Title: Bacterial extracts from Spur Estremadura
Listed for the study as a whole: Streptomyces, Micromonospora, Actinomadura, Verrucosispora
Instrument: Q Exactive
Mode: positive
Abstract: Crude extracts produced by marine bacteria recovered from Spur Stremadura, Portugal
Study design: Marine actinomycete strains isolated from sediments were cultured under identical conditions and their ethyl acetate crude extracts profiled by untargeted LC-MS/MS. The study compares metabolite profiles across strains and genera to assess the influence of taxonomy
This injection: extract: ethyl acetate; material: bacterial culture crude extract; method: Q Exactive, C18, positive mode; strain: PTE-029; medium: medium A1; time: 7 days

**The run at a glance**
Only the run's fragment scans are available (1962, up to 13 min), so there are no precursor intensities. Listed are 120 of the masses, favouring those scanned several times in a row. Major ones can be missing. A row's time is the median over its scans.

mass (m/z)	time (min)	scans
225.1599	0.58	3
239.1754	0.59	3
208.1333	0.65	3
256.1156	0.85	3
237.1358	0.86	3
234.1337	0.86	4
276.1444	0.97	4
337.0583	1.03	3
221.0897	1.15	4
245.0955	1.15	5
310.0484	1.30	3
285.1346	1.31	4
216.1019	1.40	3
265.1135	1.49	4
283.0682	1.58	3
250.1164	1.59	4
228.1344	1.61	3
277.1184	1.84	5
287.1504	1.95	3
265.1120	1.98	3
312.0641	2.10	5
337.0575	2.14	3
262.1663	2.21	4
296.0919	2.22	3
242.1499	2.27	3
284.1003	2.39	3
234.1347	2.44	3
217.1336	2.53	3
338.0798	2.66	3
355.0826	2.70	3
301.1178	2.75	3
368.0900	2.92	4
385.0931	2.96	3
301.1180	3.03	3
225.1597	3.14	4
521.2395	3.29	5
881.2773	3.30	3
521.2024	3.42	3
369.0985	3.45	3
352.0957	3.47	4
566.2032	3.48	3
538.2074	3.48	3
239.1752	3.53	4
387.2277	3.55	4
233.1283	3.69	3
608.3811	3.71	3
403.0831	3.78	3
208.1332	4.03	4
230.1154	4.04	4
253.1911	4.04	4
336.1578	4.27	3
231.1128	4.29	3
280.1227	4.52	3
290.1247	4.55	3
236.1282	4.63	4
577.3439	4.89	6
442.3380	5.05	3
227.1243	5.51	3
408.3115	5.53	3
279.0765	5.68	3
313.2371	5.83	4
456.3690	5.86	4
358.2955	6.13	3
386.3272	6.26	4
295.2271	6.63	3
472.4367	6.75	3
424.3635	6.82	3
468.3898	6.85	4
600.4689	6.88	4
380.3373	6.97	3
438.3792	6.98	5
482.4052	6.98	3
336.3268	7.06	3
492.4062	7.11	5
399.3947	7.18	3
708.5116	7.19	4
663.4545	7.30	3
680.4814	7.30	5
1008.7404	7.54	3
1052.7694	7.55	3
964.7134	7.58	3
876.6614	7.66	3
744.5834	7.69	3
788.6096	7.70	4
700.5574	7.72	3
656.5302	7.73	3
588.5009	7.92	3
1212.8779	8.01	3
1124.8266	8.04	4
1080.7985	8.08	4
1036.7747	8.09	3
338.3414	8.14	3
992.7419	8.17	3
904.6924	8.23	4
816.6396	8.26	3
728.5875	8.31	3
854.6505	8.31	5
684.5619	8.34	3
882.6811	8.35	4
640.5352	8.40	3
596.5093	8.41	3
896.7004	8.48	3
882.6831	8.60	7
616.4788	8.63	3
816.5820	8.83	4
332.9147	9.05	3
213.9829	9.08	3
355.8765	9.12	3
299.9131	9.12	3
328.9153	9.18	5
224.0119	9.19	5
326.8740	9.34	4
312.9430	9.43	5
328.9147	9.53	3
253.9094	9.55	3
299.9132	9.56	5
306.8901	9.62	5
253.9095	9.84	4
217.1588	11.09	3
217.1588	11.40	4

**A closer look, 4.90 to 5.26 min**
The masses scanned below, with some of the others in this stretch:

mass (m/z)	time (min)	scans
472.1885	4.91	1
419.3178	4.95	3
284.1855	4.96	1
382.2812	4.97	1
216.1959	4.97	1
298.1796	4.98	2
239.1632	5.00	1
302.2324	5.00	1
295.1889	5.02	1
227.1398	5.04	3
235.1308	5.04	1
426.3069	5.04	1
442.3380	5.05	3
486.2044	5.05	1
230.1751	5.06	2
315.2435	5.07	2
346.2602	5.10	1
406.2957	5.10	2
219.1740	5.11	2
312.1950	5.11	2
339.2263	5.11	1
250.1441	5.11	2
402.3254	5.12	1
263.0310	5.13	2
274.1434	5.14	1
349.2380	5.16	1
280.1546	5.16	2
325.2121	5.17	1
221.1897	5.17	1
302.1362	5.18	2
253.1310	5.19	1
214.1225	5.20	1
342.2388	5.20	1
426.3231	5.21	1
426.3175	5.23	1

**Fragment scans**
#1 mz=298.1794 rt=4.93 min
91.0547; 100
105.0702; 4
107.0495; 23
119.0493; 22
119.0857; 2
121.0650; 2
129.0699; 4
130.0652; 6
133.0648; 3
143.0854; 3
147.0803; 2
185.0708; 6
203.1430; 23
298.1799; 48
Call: The ion is C19H24NO2+.
Fragment ions: 298.1799: precursor | 203.1430: C14H19O+ loss of C5H5NO | 130.0652: C9H8N+ | 129.0699: C10H9+ | 119.0493: C8H7O+ | 107.0495: C7H7O+ | 105.0702: C8H9+ | 91.0547: C7H7+

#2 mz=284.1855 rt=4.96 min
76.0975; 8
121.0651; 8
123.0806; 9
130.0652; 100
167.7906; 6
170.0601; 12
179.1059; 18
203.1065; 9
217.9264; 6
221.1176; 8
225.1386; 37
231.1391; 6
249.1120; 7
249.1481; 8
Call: Ion formula probably C15H26NO4+.
Fragment ions: 249.1481: C15H21O3+ loss of H2O + NH3 | 231.1391: C15H19O2+ loss of 2 H2O + NH3 | 221.1176: C13H17O3+ | 203.1065: C13H15O2+ | 179.1059: C11H15O2+ | 130.0652: C9H8N+ | 123.0806: C8H11O+ | 121.0651: C8H9O+

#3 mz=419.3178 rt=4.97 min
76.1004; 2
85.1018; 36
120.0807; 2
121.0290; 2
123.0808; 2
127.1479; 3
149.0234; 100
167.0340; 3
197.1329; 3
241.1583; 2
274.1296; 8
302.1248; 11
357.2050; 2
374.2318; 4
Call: C26H43O4+; most likely C26H42O4 as [M+H]+. No structure assigned. Likely class: Benzene and substituted derivatives.
Fragment ions: 149.0234: C8H5O3+ | 85.1018: C6H13+

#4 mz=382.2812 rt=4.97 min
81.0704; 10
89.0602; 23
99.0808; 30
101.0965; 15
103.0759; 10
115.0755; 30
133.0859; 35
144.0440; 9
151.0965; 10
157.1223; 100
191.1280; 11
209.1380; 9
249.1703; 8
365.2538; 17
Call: Precursor loses NH3 to 365.2538. Formula candidates: C18H40NO7+, score 0.69. The first would be C18H36O7 as [M+NH4]+. If C18H40NO7+: peaks explained: 365.2538 C18H37O7+, 249.1703 C12H25O5+, 209.1380 C9H21O5+, 191.1280 C9H19O4+, 157.1223 C9H17O2+, 151.0965 C6H15O4+, 133.0859 C6H13O3+, 115.0755 C6H11O2+, 103.0759 C5H11O2+, 101.0965 C6H13O+, 99.0808 C6H11O+, 89.0602 C4H9O2+, 81.0704 C6H9+. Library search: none.

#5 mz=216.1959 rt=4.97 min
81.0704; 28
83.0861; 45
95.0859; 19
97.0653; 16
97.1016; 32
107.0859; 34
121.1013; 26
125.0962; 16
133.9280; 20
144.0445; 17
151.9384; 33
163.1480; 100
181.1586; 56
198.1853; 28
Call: The ion is C12H26NO2+.
Fragment ions: 198.1853: C12H24NO+ loss of H2O | 181.1586: C12H21O+ loss of H2O + NH3 | 163.1480: C12H19+ loss of 2 H2O + NH3 | 121.1013: C9H13+ | 107.0859: C8H11+ | 97.1016: C7H13+ | 97.0653: C6H9O+ | 95.0859: C7H11+ | 83.0861: C6H11+ | 81.0704: C6H9+

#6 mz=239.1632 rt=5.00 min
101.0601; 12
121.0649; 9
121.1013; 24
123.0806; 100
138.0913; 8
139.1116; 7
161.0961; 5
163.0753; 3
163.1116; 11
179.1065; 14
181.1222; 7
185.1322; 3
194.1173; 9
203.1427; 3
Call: C14H23O3+; most likely C14H22O3 as [M+H]+. No structure assigned.
Fragment ions: 181.1222: C11H17O2+ loss of C3H6O | 179.1065: C11H15O2+ loss of C3H8O | 163.1116: C11H15O+ loss of C3H8O2 | 161.0961: C11H13O+ | 139.1116: C9H15O+ | 123.0806: C8H11O+ | 121.1013: C9H13+ | 121.0649: C8H9O+ | 101.0601: C5H9O2+

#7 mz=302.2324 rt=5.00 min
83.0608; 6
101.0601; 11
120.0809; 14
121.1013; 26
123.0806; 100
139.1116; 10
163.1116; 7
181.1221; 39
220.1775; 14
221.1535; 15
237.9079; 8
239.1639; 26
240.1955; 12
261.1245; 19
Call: C16H32NO4+; most likely C16H28O4 as [M+NH4]+. No structure assigned.
Fragment ions: 240.1955: C14H26NO2+ loss of C2H6O2 | 239.1639: C14H23O3+ | 221.1535: C14H21O2+ | 163.1116: C11H15O+ | 139.1116: C9H15O+ | 123.0806: C8H11O+ | 121.1013: C9H13+ | 101.0601: C5H9O2+

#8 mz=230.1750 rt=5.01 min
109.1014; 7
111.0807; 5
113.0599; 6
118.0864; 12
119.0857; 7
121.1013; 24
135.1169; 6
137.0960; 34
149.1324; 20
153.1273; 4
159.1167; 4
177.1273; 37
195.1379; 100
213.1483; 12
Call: The ion is C12H24NO3+. Likely class: Lactones.
Fragment ions: 213.1483: C12H21O3+ loss of NH3 | 195.1379: C12H19O2+ loss of H2O + NH3 | 177.1273: C12H17O+ loss of 2 H2O + NH3 | 149.1324: C11H17+ | 137.0960: C9H13O+ | 135.1169: C10H15+ | 121.1013: C9H13+ | 119.0857: C9H11+ | 113.0599: C6H9O2+ | 111.0807: C7H11O+ | 109.1014: C8H13+

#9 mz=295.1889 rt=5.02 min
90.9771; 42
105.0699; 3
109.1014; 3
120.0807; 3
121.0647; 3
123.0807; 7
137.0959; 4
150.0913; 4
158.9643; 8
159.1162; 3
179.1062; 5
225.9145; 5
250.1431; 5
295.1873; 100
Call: Low-mass fragments fit 159.1162 C12H15+, 123.0807 C8H11O+, 120.0807 C8H10N+, 109.1014 C8H13+, 105.0699 C8H9+. Formula: undetermined. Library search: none.

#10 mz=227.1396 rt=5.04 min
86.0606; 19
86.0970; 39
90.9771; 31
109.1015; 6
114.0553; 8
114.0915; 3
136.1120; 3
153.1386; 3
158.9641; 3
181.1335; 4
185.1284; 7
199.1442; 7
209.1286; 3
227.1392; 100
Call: Tentatively cyclo(L-Leu-L-4-Hyp), CC(C)CC1NC(=O)C2CC(O)CN2C1=O or a related isomer (C11H18N2O3, [M+H]+). Likely class: Carboxylic acids and derivatives.
Structure candidates for C11H18N2O3 [M+H]+, most likely first: cyclo(L-Leu-L-4-Hyp), CC(C)CC1NC(=O)C2CC(O)CN2C1=O 0.09 | CCC(C)C1NC(=O)C2CC(O)CN2C1=O 0.03 | something else 0.88
Fragment ions: 227.1392: precursor | 209.1286: C11H17N2O2+ loss of H2O | 199.1442: C10H19N2O2+ loss of CO | 185.1284: C9H17N2O2+ loss of C2H2O | 181.1335: C10H17N2O+ loss of CH2O2 | 153.1386: C9H17N2+ loss of C2H2O3 | 136.1120: C9H14N+ loss of C2H5NO3 | 114.0915: C6H12NO+ | 114.0553: C5H8NO2+ | 109.1015: C8H13+ | 86.0970: C5H12N+ | 86.0606: C4H8NO+

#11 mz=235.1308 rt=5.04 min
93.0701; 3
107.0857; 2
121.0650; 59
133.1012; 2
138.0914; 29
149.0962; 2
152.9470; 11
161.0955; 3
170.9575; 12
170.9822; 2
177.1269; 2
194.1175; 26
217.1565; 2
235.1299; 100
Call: The ion is C12H20NaO3+. This ion alone may not settle the call.

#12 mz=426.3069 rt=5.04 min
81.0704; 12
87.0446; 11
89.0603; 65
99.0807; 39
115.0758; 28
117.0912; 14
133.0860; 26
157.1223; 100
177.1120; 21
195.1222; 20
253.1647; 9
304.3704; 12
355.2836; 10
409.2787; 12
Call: Formula candidates: C20H44NO8+, score 0.67. The first would be C20H40O8 as [M+NH4]+. If C20H44NO8+: assigned ions: 409.2787 C20H41O8+, 253.1647 C11H25O6+, 195.1222 C8H19O5+, 177.1120 C8H17O4+, 157.1223 C9H17O2+, 133.0860 C6H13O3+, 117.0912 C6H13O2+, 115.0758 C6H11O2+, 99.0807 C6H11O+, 89.0603 C4H9O2+, 87.0446 C4H7O2+, 81.0704 C6H9+. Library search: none.

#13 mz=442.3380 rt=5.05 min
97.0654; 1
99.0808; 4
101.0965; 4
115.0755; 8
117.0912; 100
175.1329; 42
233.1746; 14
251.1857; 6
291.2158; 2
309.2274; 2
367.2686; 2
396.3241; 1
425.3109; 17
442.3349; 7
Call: [M+NH4]+ of C21H44O8, probably PPG (7), CC(O)COC(C)COC(C)COC(C)COC(C)COC(C)COC(C)CO. Likely class: Organooxygen compounds.
Structure candidates for C21H44O8 [M+NH4]+, most likely first: PPG (7), CC(O)COC(C)COC(C)COC(C)COC(C)COC(C)COC(C)CO 0.76 | CC(O)COCC(C)OCC(C)OCC(C)OCC(C)OCC(C)OCC(C)O 0.04 | something else 0.20
Fragment ions: 442.3349: precursor | 425.3109: C21H45O8+ loss of NH3 | 251.1857: C12H27O5+ | 233.1746: C12H25O4+ | 175.1329: C9H19O3+ | 117.0912: C6H13O2+ | 115.0755: C6H11O2+ | 99.0808: C6H11O+

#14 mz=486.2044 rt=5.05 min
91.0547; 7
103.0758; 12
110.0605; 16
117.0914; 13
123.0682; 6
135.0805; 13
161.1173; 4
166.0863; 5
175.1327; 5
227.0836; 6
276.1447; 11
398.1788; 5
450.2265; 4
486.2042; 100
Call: Precursor loses HCl to 450.2265. Low-mass fragments fit 117.0914 C6H13O2+, 110.0605 C6H8NO+, 103.0758 C5H11O2+, 91.0547 C7H7+. Possible markers: 91.0547 (benzyl or tropylium). Formula candidates: C19H33N3NaO10+, score 0.08. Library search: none.

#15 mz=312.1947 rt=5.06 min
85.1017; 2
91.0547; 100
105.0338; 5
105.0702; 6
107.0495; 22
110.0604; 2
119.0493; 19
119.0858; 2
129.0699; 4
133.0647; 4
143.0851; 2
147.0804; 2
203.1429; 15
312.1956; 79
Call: Ion formula probably C20H26NO2+.
Fragment ions: 312.1956: precursor | 203.1429: C14H19O+ | 119.0493: C8H7O+ | 107.0495: C7H7O+ | 105.0702: C8H9+ | 105.0338: C7H5O+ | 91.0547: C7H7+

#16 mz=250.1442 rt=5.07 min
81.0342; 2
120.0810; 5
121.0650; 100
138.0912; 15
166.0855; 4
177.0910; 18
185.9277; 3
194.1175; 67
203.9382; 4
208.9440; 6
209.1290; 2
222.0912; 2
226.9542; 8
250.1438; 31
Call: The ion is C14H20NO3+.
Fragment ions: 250.1438: precursor | 194.1175: C11H16NO2+ loss of C3H4O | 177.0910: C11H13O2+ loss of C3H7NO | 138.0912: C8H12NO+ | 121.0650: C8H9O+ | 120.0810: C8H10N+

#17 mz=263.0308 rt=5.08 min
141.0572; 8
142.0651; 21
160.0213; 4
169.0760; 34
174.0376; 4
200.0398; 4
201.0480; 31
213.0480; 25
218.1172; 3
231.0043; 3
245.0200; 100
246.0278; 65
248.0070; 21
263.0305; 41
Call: C12H11N2OS2+; most likely C12H10N2OS2 as [M+H]+. No structure assigned.
Fragment ions: 263.0305: precursor | 248.0070: C11H8N2OS2+• | 246.0278: C12H10N2S2+• | 245.0200: C12H9N2S2+ loss of H2O | 213.0480: C12H9N2S+ loss of H2OS | 201.0480: C11H9N2S+ loss of CH2OS | 169.0760: C11H9N2+ loss of CH2OS2 | 142.0651: C10H8N+

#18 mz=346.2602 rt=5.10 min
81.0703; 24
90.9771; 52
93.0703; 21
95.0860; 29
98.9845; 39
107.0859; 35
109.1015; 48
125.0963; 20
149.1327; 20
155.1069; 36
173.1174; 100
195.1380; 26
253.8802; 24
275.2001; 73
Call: C18H36NO5+; most likely C18H32O5 as [M+NH4]+. No structure assigned. Likely class: Fatty Acyls.
Fragment ions: 275.2001: C18H27O2+ | 173.1174: C9H17O3+ | 155.1069: C9H15O2+ | 149.1327: C11H17+ | 125.0963: C8H13O+ | 109.1015: C8H13+ | 107.0859: C8H11+ | 95.0860: C7H11+ | 93.0703: C7H9+ | 81.0703: C6H9+

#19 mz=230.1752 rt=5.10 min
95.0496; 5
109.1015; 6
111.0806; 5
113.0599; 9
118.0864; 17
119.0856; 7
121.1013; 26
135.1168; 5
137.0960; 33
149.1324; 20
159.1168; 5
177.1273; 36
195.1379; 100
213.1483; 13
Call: The ion is C12H24NO3+. Likely class: Lactones.
Fragment ions: 213.1483: C12H21O3+ loss of NH3 | 195.1379: C12H19O2+ loss of H2O + NH3 | 177.1273: C12H17O+ loss of 2 H2O + NH3 | 159.1168: C12H15+ | 149.1324: C11H17+ | 137.0960: C9H13O+ | 135.1168: C10H15+ | 121.1013: C9H13+ | 119.0856: C9H11+ | 113.0599: C6H9O2+ | 111.0806: C7H11O+ | 109.1015: C8H13+ | 95.0496: C6H7O+

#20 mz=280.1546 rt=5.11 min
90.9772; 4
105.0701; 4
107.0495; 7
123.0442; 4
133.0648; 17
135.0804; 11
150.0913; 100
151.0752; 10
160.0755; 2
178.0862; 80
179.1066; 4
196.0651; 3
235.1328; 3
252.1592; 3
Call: The ion is C15H22NO4+. Likely class: Carboxylic acids and derivatives.
Fragment ions: 179.1066: C11H15O2+ | 178.0862: C10H12NO2+ | 151.0752: C9H11O2+ | 150.0913: C9H12NO+ | 135.0804: C9H11O+ | 133.0648: C9H9O+ | 123.0442: C7H7O2+ | 107.0495: C7H7O+ | 105.0701: C8H9+

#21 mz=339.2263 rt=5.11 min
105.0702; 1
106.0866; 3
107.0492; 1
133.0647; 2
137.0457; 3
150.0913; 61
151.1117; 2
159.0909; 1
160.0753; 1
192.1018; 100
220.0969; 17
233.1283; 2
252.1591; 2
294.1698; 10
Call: Formula candidates: C18H31N2O4+, score 0.36. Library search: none.

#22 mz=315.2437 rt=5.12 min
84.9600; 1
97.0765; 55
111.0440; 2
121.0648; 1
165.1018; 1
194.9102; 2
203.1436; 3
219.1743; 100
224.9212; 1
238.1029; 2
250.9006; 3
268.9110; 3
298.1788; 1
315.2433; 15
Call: Ion formula probably C20H31N2O+. Likely class: Benzene and substituted derivatives.
Fragment ions: 315.2433: precursor | 219.1743: C15H23O+ loss of C5H8N2 | 97.0765: C5H9N2+

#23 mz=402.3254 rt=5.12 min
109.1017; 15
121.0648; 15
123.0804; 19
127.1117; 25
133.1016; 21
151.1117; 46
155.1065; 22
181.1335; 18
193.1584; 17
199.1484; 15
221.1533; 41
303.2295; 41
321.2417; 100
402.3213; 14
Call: Low-mass fragments fit 133.1016 C10H13+, 121.0648 C8H9O+, 109.1017 C8H13+. Formula: undetermined. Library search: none.

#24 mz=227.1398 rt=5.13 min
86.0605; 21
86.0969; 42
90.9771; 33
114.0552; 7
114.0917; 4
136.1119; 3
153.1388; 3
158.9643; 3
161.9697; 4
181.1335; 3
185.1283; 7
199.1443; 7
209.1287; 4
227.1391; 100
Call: Tentatively cyclo(L-Leu-L-4-Hyp), CC(C)CC1NC(=O)C2CC(O)CN2C1=O or a related isomer (C11H18N2O3, [M+H]+). Likely class: Carboxylic acids and derivatives.
Structure candidates for C11H18N2O3 [M+H]+, most likely first: cyclo(L-Leu-L-4-Hyp), CC(C)CC1NC(=O)C2CC(O)CN2C1=O 0.09 | CCC(C)C1NC(=O)C2CC(O)CN2C1=O 0.03 | something else 0.88
Fragment ions: 227.1391: precursor | 209.1287: C11H17N2O2+ loss of H2O | 199.1443: C10H19N2O2+ loss of CO | 185.1283: C9H17N2O2+ loss of C2H2O | 181.1335: C10H17N2O+ loss of CH2O2 | 153.1388: C9H17N2+ loss of C2H2O3 | 136.1119: C9H14N+ loss of C2H5NO3 | 114.0917: C6H12NO+ | 114.0552: C5H8NO2+ | 86.0969: C5H12N+ | 86.0605: C4H8NO+

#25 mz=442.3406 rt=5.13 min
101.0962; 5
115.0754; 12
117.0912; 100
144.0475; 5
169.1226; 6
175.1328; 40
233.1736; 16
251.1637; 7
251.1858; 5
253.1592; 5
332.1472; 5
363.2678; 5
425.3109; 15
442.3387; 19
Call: Low-mass fragments fit 169.1226 C10H17O2+, 117.0912 C6H13O2+, 115.0754 C6H11O2+. Formula: undetermined. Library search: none.

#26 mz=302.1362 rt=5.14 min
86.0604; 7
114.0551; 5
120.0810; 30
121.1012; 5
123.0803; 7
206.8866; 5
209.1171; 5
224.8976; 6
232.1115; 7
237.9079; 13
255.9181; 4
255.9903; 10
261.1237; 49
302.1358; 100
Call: Low-mass fragments fit 121.1012 C9H13+, 120.0810 C8H10N+, 114.0551 C5H8NO2+, 86.0604 C4H8NO+. Possible markers: 120.0810 (phenylalanine immonium). Formula: undetermined. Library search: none.

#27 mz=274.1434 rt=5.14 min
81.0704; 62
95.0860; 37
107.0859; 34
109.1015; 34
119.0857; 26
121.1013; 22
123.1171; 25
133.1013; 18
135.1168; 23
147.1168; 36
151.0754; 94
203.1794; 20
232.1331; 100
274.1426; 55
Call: The ion is C16H20NO3+. This scan alone may not settle the call.
Fragment ions: 274.1426: precursor | 232.1331: C14H18NO2+ loss of C2H2O | 151.0754: C9H11O2+ | 147.1168: C11H15+ | 135.1168: C10H15+ | 133.1013: C10H13+ | 123.1171: C9H15+ | 121.1013: C9H13+ | 119.0857: C9H11+ | 109.1015: C8H13+ | 107.0859: C8H11+ | 95.0860: C7H11+ | 81.0704: C6H9+

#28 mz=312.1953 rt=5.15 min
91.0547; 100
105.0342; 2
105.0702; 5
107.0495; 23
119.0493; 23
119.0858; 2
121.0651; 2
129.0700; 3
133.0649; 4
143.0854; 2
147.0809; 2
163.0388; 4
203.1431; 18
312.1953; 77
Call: Ion formula probably C20H26NO2+.
Fragment ions: 312.1953: precursor | 203.1431: C14H19O+ | 119.0493: C8H7O+ | 107.0495: C7H7O+ | 105.0702: C8H9+ | 91.0547: C7H7+

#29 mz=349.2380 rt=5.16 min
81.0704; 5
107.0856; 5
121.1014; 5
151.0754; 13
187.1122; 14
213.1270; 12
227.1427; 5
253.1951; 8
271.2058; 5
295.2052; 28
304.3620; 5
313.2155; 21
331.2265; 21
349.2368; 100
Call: The ion is C21H33O4+.
Fragment ions: 349.2368: precursor | 331.2265: C21H31O3+ loss of H2O | 313.2155: C21H29O2+ loss of 2 H2O | 295.2052: C21H27O+ loss of 3 H2O | 271.2058: C19H27O+ loss of C2H6O3 | 253.1951: C19H25+ | 187.1122: C13H15O+ | 151.0754: C9H11O2+ | 121.1014: C9H13+ | 107.0856: C8H11+ | 81.0704: C6H9+

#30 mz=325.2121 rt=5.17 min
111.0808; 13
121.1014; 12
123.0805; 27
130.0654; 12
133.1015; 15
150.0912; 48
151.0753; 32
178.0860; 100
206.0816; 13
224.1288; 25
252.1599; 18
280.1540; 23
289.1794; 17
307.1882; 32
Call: Ion formula probably C17H29N2O4+.
Fragment ions: 280.1540: C15H22NO4+ loss of C2H7N | 252.1599: C14H22NO3+ loss of C3H7NO | 224.1288: C12H18NO3+ | 178.0860: C10H12NO2+ | 151.0753: C9H11O2+ | 150.0912: C9H12NO+ | 133.1015: C10H13+ | 130.0654: C9H8N+ | 123.0805: C8H11O+ | 121.1014: C9H13+ | 111.0808: C7H11O+

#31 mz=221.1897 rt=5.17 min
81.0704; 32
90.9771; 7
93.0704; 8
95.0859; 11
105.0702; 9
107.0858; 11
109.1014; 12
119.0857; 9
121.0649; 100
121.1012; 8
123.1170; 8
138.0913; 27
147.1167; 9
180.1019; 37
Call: The ion is C15H25O+.
Fragment ions: 147.1167: C11H15+ loss of C4H10O | 123.1170: C9H15+ loss of C6H10O | 121.1012: C9H13+ | 121.0649: C8H9O+ | 119.0857: C9H11+ | 109.1014: C8H13+ | 107.0858: C8H11+ | 105.0702: C8H9+ | 95.0859: C7H11+ | 93.0704: C7H9+ | 81.0704: C6H9+

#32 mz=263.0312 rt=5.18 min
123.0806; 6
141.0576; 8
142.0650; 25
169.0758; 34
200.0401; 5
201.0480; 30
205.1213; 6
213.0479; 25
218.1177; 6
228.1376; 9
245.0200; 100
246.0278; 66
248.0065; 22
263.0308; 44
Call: C12H11N2OS2+; most likely C12H10N2OS2 as [M+H]+. No structure assigned.
Fragment ions: 263.0308: precursor | 248.0065: C11H8N2OS2+• | 246.0278: C12H10N2S2+• | 245.0200: C12H9N2S2+ loss of H2O | 213.0479: C12H9N2S+ loss of H2OS | 201.0480: C11H9N2S+ loss of CH2OS | 169.0758: C11H9N2+ loss of CH2OS2 | 142.0650: C10H8N+

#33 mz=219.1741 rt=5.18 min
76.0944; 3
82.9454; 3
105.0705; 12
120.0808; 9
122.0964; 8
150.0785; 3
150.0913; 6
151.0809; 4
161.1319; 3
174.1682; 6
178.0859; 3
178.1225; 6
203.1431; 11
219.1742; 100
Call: Low-mass fragments fit 161.1319 C12H17+, 105.0705 C8H9+. Formula: undetermined. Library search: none.

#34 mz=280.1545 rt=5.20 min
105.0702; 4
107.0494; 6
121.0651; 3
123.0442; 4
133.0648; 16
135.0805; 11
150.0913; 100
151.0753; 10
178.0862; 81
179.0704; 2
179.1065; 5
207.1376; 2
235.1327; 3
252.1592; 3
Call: The ion is C15H22NO4+. Likely class: Carboxylic acids and derivatives.
Fragment ions: 179.1065: C11H15O2+ | 178.0862: C10H12NO2+ | 151.0753: C9H11O2+ | 150.0913: C9H12NO+ | 135.0805: C9H11O+ | 133.0648: C9H9O+ | 123.0442: C7H7O2+ | 107.0494: C7H7O+ | 105.0702: C8H9+

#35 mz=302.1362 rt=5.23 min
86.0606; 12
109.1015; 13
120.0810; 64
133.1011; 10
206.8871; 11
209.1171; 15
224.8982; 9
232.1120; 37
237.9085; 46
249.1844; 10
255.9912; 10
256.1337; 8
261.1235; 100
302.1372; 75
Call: Low-mass fragments fit 133.1011 C10H13+, 120.0810 C8H10N+, 109.1015 C8H13+, 86.0606 C4H8NO+. Possible markers: 120.0810 (phenylalanine immonium). Formula: undetermined. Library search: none.

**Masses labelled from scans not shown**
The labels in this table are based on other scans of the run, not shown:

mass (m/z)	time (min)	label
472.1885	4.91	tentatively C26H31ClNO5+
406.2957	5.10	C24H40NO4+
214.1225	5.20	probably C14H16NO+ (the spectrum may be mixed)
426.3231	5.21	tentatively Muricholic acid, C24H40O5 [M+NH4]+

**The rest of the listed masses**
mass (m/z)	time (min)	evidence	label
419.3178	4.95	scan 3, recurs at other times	probably C26H42O4 [M+H]+ (perhaps background, or a peak's tail)
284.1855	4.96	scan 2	tentatively C15H26NO4+
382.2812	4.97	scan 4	unknown
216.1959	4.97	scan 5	C12H26NO2+
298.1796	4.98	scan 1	C19H24NO2+
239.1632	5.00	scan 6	probably C14H22O3 [M+H]+
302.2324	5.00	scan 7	probably C16H28O4 [M+NH4]+
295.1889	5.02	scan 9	unknown
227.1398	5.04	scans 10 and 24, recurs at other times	tentatively cyclo(L-Leu-L-4-Hyp) or an isomer, C11H18N2O3 [M+H]+ (perhaps background, or a peak's tail)
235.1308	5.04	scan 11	probably C12H20NaO3+
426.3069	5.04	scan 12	unknown
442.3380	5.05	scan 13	likely PPG (7), C21H44O8 [M+NH4]+, usually a lab contaminant
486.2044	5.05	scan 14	unknown
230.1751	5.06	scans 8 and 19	C12H24NO3+
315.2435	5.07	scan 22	tentatively C20H31N2O+
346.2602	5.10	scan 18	probably C18H32O5 [M+NH4]+
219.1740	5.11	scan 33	unknown
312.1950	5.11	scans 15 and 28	tentatively C20H26NO2+
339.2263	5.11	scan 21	unknown
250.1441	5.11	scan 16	C14H20NO3+
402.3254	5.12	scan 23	unknown
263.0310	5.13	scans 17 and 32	probably C12H10N2OS2 [M+H]+
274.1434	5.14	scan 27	probably C16H20NO3+
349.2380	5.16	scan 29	C21H33O4+
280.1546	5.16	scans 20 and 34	C15H22NO4+
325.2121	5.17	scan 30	tentatively C17H29N2O4+
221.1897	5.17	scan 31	C15H25O+
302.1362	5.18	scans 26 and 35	unknown
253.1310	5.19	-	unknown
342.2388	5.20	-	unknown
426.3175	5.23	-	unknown